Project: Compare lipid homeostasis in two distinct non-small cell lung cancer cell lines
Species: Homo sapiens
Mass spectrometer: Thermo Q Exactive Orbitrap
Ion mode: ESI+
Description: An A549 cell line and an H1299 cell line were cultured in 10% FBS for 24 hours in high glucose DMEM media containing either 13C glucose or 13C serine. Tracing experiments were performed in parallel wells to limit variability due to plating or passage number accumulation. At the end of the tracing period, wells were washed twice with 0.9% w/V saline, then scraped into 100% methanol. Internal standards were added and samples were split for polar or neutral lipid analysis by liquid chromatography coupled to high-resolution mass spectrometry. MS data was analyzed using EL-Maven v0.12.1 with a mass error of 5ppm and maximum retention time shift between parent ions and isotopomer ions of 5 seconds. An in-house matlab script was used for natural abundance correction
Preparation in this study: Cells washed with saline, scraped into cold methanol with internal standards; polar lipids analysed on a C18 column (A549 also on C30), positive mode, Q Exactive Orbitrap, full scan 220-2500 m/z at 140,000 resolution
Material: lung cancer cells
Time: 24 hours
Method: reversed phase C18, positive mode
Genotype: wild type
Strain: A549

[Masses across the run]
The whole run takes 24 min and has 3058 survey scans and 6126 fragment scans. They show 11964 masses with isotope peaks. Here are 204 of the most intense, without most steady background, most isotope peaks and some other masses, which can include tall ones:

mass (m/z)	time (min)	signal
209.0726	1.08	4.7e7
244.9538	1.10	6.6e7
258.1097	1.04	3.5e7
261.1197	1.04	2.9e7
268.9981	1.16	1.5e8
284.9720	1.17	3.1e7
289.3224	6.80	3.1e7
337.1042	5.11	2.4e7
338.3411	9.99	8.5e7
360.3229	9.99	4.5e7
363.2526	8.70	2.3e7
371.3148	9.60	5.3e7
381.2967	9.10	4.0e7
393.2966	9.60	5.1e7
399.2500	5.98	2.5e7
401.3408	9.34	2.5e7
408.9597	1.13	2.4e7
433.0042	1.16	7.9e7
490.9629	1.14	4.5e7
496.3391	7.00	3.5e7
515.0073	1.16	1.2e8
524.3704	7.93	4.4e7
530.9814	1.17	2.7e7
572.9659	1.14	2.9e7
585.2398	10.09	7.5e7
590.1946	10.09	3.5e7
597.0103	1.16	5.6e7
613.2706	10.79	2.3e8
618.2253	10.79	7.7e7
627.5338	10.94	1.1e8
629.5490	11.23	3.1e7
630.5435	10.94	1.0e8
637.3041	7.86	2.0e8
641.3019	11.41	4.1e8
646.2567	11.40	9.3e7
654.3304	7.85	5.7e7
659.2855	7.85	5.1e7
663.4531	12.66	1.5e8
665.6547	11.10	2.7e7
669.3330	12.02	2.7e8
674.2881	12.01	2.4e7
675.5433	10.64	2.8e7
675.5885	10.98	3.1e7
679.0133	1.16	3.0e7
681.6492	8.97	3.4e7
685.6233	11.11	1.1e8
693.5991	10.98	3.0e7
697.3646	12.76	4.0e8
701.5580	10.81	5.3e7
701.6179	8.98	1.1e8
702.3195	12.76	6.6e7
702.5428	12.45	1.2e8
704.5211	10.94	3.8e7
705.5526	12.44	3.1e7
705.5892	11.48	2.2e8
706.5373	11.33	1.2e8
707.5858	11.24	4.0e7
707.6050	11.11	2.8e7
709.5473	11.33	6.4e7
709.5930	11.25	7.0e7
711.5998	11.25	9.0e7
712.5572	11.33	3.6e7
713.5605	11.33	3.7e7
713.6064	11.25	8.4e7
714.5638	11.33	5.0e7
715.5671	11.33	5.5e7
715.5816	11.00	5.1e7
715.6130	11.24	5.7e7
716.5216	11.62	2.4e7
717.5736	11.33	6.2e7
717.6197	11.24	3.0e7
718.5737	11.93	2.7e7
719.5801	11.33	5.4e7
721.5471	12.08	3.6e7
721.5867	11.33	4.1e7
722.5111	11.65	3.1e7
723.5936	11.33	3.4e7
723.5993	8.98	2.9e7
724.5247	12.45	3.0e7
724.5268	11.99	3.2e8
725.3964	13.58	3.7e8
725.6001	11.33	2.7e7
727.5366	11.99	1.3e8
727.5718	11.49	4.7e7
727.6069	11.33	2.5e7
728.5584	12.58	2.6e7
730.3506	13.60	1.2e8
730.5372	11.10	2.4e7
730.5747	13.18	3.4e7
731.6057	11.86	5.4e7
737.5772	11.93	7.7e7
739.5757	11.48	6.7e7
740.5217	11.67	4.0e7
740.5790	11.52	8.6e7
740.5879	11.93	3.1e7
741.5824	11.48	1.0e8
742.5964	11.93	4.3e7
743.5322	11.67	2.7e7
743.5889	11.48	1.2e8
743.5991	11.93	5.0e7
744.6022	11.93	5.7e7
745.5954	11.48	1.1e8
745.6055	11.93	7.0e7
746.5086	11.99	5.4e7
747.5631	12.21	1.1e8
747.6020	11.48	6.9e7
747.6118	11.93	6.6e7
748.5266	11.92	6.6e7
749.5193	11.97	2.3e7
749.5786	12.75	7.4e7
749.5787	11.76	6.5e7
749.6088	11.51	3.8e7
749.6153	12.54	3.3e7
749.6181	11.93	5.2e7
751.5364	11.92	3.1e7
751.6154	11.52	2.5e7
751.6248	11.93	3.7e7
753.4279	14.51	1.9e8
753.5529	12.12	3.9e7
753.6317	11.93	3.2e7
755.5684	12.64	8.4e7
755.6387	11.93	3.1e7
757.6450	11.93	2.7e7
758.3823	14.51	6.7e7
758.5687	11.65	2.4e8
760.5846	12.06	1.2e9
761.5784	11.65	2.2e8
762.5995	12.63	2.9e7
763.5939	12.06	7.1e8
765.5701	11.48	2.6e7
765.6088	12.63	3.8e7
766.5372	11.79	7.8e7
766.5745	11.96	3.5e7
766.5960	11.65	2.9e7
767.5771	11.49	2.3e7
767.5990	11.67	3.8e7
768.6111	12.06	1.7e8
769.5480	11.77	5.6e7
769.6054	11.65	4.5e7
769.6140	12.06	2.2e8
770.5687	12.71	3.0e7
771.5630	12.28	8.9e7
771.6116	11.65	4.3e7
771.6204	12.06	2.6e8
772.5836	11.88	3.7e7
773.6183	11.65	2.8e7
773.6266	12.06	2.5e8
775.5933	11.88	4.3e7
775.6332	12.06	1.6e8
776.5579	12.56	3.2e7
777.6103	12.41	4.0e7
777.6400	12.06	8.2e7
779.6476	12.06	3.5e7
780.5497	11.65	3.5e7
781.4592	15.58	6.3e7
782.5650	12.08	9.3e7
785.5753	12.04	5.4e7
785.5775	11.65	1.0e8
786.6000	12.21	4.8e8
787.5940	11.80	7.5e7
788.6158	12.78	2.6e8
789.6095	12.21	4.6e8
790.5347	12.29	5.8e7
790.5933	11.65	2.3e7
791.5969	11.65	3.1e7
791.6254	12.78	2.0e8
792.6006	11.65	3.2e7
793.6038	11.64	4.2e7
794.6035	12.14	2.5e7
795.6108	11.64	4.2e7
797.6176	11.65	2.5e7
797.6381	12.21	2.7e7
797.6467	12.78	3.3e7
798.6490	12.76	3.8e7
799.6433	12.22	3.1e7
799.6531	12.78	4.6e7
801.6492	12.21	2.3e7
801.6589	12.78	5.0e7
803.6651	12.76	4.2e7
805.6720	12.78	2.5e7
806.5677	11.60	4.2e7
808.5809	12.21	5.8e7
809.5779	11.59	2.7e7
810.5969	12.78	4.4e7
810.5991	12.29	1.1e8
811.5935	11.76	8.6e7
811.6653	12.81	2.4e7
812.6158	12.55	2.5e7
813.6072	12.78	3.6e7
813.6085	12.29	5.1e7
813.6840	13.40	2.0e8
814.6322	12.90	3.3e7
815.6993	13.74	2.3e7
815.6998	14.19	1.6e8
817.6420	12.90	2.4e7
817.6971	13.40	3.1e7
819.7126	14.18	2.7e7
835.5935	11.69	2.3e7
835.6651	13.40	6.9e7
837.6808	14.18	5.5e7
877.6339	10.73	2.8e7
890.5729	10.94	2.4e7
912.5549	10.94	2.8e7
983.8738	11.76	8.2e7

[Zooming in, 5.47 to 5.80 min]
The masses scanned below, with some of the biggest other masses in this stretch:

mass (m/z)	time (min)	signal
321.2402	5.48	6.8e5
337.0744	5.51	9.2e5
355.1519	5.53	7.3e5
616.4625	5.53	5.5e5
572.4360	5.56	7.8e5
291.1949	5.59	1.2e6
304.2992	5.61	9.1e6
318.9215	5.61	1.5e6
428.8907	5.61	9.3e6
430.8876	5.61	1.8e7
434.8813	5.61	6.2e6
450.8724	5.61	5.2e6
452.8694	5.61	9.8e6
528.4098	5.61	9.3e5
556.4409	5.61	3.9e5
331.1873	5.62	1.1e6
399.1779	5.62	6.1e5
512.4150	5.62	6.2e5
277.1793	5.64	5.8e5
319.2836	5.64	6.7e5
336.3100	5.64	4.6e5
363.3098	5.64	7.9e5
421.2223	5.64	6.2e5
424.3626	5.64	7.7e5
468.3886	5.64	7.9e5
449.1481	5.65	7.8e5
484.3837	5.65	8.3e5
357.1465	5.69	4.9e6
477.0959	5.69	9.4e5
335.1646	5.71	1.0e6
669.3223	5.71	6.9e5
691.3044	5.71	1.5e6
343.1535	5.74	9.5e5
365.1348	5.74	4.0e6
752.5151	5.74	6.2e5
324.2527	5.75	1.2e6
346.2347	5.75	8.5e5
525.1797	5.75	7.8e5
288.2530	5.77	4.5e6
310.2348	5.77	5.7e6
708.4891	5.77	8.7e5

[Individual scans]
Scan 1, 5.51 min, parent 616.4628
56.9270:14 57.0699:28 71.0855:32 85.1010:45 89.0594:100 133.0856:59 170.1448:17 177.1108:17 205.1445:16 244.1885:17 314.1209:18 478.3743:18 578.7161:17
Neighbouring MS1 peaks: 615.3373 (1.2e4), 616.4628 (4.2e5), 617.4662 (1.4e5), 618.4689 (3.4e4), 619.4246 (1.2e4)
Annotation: C30H66NO11+; most likely C30H62O11 as [M+NH4]+. No structure assigned.
Structure candidates for C30H62O11 [M+NH4]+, most likely first:
- CCCCCCCCCCOCCOCCOCCOCCOCCOCCOCCOCCOCCOCCO (48%)
- CC(C)CCCCCCCOCCOCCOCCOCCOCCOCCOCCOCCOCCOCCO (in silico) (3%)
- none of these (49%)
Peaks:
- 57.0699 C4H9+
- 71.0855 C5H11+
- 85.1010 C6H13+
- 89.0594 C4H9O2+
- 133.0856 C6H13O3+
- 177.1108 C8H17O4+

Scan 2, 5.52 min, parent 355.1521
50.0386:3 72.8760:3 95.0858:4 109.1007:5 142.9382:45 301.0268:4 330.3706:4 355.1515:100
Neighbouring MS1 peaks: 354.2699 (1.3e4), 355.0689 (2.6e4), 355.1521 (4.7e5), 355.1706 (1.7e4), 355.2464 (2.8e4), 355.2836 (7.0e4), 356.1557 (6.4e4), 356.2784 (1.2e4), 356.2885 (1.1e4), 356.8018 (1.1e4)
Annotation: Low-mass fragments fit 109.1007 C8H13+, 95.0858 C7H11+.

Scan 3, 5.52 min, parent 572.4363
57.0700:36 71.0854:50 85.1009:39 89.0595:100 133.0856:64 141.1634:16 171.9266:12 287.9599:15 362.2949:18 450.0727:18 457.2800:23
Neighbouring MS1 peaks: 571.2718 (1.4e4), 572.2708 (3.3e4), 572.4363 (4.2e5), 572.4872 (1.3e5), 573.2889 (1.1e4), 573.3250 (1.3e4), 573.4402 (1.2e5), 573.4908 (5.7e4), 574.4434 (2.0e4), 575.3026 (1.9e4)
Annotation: C28H62NO10+; most likely C28H58O10 as [M+NH4]+. No structure assigned.
Structure candidates for C28H58O10 [M+NH4]+, most likely first:
- CCCCCCCCCCOCCOCCOCCOCCOCCOCCOCCOCCOCCO (53%)
- CC(C)CCCCCCCOCCOCCOCCOCCOCCOCCOCCOCCOCCO (4%)
- none of these (43%)
Peaks:
- 57.0700 C4H9+
- 71.0854 C5H11+
- 85.1009 C6H13+
- 89.0595 C4H9O2+
- 133.0856 C6H13O3+
- 141.1634 C10H21+

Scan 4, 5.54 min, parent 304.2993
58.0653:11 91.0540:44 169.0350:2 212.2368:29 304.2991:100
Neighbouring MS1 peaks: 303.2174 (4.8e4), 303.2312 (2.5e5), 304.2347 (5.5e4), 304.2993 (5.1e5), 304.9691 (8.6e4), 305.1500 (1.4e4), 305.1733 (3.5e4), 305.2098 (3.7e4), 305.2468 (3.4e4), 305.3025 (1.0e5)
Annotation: Benzododecinium, CCCCCCCCCCCC[N+](C)(C)Cc1ccccc1 or a close isomer (C21H38N, [M]+). Class: Benzene and substituted derivatives.
Peaks:
- 58.0653 C3H8N+
- 91.0540 C7H7+
- 212.2368 C14H30N+ (C7H8 lost)
- 304.2991 C21H38N+ (precursor)

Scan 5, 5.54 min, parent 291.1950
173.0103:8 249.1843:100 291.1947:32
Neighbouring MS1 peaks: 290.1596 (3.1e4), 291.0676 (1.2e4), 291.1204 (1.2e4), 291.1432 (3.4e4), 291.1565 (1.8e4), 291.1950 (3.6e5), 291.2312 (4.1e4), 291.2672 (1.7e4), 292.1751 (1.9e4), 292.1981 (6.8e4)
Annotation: Ion formula C18H27O3+; adduct and structure open.
Peaks:
- 249.1843 C16H25O2+ (C2H2O lost)
- 291.1947 C18H27O3+ (precursor)

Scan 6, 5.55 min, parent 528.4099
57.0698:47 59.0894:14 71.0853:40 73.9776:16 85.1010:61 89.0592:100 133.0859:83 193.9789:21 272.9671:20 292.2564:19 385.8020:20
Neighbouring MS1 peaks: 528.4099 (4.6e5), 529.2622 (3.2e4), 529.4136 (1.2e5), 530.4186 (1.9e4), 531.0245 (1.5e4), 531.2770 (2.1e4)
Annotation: [M+NH4]+ of C26H54O9; a weak lead is CCCCCCCCCCOCCOCCOCCOCCOCCOCCOCCOCCO or something close to it. Class: Organooxygen compounds.
Peaks:
- 57.0698 C4H9+
- 71.0853 C5H11+
- 85.1010 C6H13+
- 89.0592 C4H9O2+
- 133.0859 C6H13O3+

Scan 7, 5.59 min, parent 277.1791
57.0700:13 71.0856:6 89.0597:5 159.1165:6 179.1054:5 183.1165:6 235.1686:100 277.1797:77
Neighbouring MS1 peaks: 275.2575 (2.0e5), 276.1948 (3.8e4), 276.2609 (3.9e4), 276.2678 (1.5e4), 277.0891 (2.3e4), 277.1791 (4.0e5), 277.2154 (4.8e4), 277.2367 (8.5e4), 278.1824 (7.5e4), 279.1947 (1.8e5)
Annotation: C17H25O3+; most likely C17H24O3 as [M+H]+. No structure assigned.
Structure candidates for C17H24O3 [M+H]+, most likely first:
- (2,6-ditert-butyl-4-formylphenyl) acetate, CC(=O)Oc1c(C(C)(C)C)cc(C=O)cc1C(C)(C)C (33%)
- (2,4-ditert-butyl-6-formylphenyl) acetate, CC(=O)Oc1c(C=O)cc(C(C)(C)C)cc1C(C)(C)C (5%)
- (3,6-ditert-butyl-2-formylphenyl) acetate, CC(=O)Oc1c(C(C)(C)C)ccc(C(C)(C)C)c1C=O (3%)
- CC(=O)OC=C1C=C(C(C)(C)C)C(=O)C(C(C)(C)C)=C1 (3%)
- none of these (56%)
Peaks:
- 57.0700 C4H9+
- 71.0856 C5H11+
- 159.1165 C12H15+
- 179.1054 C11H15O2+ (C6H10O lost)
- 183.1165 C14H15+
- 235.1686 C15H23O2+ (C2H2O lost)
- 277.1797 C17H25O3+ (precursor)

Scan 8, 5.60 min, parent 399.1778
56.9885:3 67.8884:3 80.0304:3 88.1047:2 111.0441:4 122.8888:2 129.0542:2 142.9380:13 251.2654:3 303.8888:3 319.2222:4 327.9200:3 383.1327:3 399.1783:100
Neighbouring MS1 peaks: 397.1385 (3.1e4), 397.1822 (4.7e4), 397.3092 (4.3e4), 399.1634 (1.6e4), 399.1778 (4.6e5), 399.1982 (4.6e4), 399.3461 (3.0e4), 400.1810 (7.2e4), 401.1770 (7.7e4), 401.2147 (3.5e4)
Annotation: Low-mass fragments fit 129.0542 C6H9O3+, 111.0441 C6H7O2+.

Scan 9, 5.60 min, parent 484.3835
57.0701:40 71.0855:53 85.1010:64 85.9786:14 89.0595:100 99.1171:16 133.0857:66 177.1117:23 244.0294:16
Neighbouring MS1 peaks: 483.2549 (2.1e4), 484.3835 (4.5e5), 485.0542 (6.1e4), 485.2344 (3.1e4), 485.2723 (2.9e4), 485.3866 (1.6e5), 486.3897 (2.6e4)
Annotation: [M+NH4]+ of C24H50O8; a weak lead is CCCCCCCCCCOCCOCCOCCOCCOCCOCCOCCO or something close to it. Class: Organooxygen compounds.
Peaks:
- 57.0701 C4H9+
- 71.0855 C5H11+
- 85.1010 C6H13+
- 89.0595 C4H9O2+
- 99.1171 C7H15+
- 133.0857 C6H13O3+
- 177.1117 C8H17O4+

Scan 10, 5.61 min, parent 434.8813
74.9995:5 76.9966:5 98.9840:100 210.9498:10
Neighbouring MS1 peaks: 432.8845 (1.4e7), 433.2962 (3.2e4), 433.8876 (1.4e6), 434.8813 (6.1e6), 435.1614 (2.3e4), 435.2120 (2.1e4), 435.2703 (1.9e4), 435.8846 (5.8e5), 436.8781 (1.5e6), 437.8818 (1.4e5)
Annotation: Likely inorganic or metal-containing ion.

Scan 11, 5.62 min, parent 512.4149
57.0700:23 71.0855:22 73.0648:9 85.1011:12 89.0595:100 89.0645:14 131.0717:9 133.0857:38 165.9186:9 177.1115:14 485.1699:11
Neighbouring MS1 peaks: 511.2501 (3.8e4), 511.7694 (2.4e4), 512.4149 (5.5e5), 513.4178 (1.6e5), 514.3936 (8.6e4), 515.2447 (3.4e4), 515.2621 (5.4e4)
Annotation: [M+NH4]+ of C26H54O8; a weak lead is Dodecylheptaglycol, CCCCCCCCCCCCOCCOCCOCCOCCOCCOCCOCCO or something close to it. Class: Organooxygen compounds.
Structure candidates for C26H54O8 [M+NH4]+, most likely first:
- Dodecylheptaglycol, CCCCCCCCCCCCOCCOCCOCCOCCOCCOCCOCCO (32%)
- none of these (68%)
Peaks:
- 57.0700 C4H9+
- 71.0855 C5H11+
- 73.0648 C4H9O+
- 85.1011 C6H13+
- 89.0595 C4H9O2+
- 133.0857 C6H13O3+
- 177.1115 C8H17O4+

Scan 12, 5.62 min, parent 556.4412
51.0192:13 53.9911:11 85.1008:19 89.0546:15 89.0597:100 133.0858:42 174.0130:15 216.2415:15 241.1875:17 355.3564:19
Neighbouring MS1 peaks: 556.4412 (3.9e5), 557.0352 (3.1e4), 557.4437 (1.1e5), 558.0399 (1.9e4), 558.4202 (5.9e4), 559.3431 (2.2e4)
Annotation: C28H62NO9+; most likely C28H58O9 as [M+NH4]+. No structure assigned. Class: Organooxygen compounds.
Structure candidates for C28H58O9 [M+NH4]+, most likely first:
- Octaethylene glycol monododecyl ether, CCCCCCCCCCCCOCCOCCOCCOCCOCCOCCOCCOCCO (47%)
- CCCCCCOCCOCCOCCOCCOCCOCCOCCOCCOCCCCCC (13%)
- CCCCCCCOCCOCCOCCOCCOCCOCCOCCOCCOCCCCC (3%)
- none of these (37%)
Peaks:
- 85.1008 C6H13+
- 89.0597 C4H9O2+
- 133.0858 C6H13O3+

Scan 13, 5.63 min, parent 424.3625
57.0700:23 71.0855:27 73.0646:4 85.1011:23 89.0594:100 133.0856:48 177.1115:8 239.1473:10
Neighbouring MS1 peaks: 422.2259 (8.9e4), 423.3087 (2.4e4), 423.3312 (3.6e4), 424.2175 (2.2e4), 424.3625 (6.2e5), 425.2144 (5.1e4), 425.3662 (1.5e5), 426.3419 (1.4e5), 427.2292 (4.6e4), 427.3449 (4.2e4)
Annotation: Laureth-5, CCCCCCCCCCCCOCCOCCOCCOCCOCCO or a close isomer (C22H46O6, [M+NH4]+). Class: Organooxygen compounds.
Structure candidates for C22H46O6 [M+NH4]+, most likely first:
- Laureth-5, CCCCCCCCCCCCOCCOCCOCCOCCOCCO (34%)
- CCCCCC(C)CCCCCOCCOCCOCCOCCOCCO (7%)
- CCCCCCCCC(C)CCOCCOCCOCCOCCOCCO (6%)
- CCCCCCC(C)CCCCOCCOCCOCCOCCOCCO (3%)
- none of these (50%)
Peaks:
- 57.0700 C4H9+
- 71.0855 C5H11+
- 73.0646 C4H9O+
- 85.1011 C6H13+

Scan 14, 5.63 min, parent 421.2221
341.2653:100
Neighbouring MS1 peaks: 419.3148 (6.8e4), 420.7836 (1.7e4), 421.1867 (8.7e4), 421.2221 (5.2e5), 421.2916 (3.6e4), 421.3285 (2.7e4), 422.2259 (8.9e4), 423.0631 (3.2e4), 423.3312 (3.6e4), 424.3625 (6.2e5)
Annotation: Mass differences fit SO3 to 341.2653.

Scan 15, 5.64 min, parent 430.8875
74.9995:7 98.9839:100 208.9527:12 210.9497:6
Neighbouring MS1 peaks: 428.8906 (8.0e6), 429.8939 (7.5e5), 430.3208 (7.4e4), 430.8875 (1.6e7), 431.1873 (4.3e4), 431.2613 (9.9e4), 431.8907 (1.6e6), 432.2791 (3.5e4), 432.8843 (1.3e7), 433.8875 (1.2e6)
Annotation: Likely inorganic or metal-containing ion.

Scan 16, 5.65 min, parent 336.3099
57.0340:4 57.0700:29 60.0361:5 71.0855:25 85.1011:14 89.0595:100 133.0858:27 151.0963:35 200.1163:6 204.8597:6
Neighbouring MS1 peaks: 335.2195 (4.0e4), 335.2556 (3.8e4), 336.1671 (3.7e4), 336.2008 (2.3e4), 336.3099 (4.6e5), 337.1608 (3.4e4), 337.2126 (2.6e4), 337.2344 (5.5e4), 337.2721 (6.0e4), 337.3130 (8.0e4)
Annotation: Likely Triethylene Glycol Monododecyl Ether, CCCCCCCCCCCCOCCOCCOCCO or a close isomer (C18H38O4, [M+NH4]+).
Peaks:
- 57.0340 C3H5O+
- 57.0700 C4H9+
- 71.0855 C5H11+
- 85.1011 C6H13+
- 151.0963 C6H15O4+

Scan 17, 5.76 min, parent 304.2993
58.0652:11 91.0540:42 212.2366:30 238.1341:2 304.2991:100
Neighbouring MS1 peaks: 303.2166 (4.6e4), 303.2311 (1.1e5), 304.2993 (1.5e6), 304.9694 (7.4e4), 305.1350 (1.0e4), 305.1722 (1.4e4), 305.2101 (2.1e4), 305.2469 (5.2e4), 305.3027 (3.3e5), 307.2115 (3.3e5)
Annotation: Benzododecinium, CCCCCCCCCCCC[N+](C)(C)Cc1ccccc1 or a close isomer (C21H38N, [M]+). Class: Benzene and substituted derivatives.
Peaks:
- 58.0652 C3H8N+
- 91.0540 C7H7+
- 212.2366 C14H30N+ (C7H8 lost)
- 304.2991 C21H38N+ (precursor)

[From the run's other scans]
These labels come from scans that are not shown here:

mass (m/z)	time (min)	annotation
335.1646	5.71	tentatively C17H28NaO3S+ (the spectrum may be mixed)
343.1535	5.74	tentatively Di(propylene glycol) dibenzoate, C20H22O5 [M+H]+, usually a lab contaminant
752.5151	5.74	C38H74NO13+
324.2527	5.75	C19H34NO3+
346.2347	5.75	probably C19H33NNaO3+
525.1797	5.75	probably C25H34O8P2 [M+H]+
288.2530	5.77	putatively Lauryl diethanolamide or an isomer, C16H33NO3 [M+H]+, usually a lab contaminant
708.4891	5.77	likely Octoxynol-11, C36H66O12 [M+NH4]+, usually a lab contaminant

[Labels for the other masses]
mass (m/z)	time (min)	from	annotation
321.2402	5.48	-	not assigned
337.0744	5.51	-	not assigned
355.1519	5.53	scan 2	not assigned
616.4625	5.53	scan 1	probably C30H62O11 [M+NH4]+
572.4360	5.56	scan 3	probably C28H58O10 [M+NH4]+
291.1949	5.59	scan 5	C18H27O3+
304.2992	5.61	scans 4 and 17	Benzododecinium or an isomer, C21H38N [M]+, usually a lab contaminant
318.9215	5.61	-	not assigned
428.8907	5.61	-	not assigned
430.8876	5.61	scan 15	probably an inorganic or metal-containing ion
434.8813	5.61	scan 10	probably an inorganic or metal-containing ion
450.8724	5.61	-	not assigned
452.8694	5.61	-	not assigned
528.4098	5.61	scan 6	tentatively CCCCCCCCCCOCCOCCOCCOCCOCCOCCOCCOCCO or an isomer, C26H54O9 [M+NH4]+, usually a lab contaminant
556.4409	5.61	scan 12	probably C28H58O9 [M+NH4]+
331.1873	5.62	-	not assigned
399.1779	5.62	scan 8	not assigned
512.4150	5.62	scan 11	tentatively Dodecylheptaglycol or an isomer, C26H54O8 [M+NH4]+, usually a lab contaminant
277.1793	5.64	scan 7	probably C17H24O3 [M+H]+
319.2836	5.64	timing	probably [M+H]+ of the molecule that gives 336.3100 (likely Triethylene Glycol Monododecyl Ether or an isomer), usually a lab contaminant
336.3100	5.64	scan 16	likely Triethylene Glycol Monododecyl Ether or an isomer, C18H38O4 [M+NH4]+, usually a lab contaminant
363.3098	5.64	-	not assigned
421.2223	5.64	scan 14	not assigned
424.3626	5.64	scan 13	Laureth-5 or an isomer, C22H46O6 [M+NH4]+, usually a lab contaminant
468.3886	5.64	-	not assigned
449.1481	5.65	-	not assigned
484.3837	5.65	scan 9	tentatively CCCCCCCCCCOCCOCCOCCOCCOCCOCCOCCO or an isomer, C24H50O8 [M+NH4]+, usually a lab contaminant
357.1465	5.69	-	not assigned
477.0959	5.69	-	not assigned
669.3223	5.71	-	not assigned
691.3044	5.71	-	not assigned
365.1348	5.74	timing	probably [M+Na]+ of the molecule that gives 343.1535 (tentatively Di(propylene glycol) dibenzoate), usually a lab contaminant
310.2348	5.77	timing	probably [M+Na]+ of the molecule that gives 288.2530 (putatively Lauryl diethanolamide or an isomer), usually a lab contaminant

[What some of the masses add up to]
- At 5.64 min, 2 masses probably come from one molecule, likely Triethylene Glycol Monododecyl Ether or an isomer (C18H38O4), usually a lab contaminant: 336.3100 [M+NH4]+ and 319.2836 [M+H]+.
- At 5.74 min, 2 masses probably come from one molecule, tentatively Di(propylene glycol) dibenzoate (C20H22O5), usually a lab contaminant: 343.1535 [M+H]+ and 365.1348 [M+Na]+.
- At 5.77 min, 2 masses probably come from one molecule, putatively Lauryl diethanolamide or an isomer (C16H33NO3), usually a lab contaminant: 288.2530 [M+H]+ and 310.2348 [M+Na]+.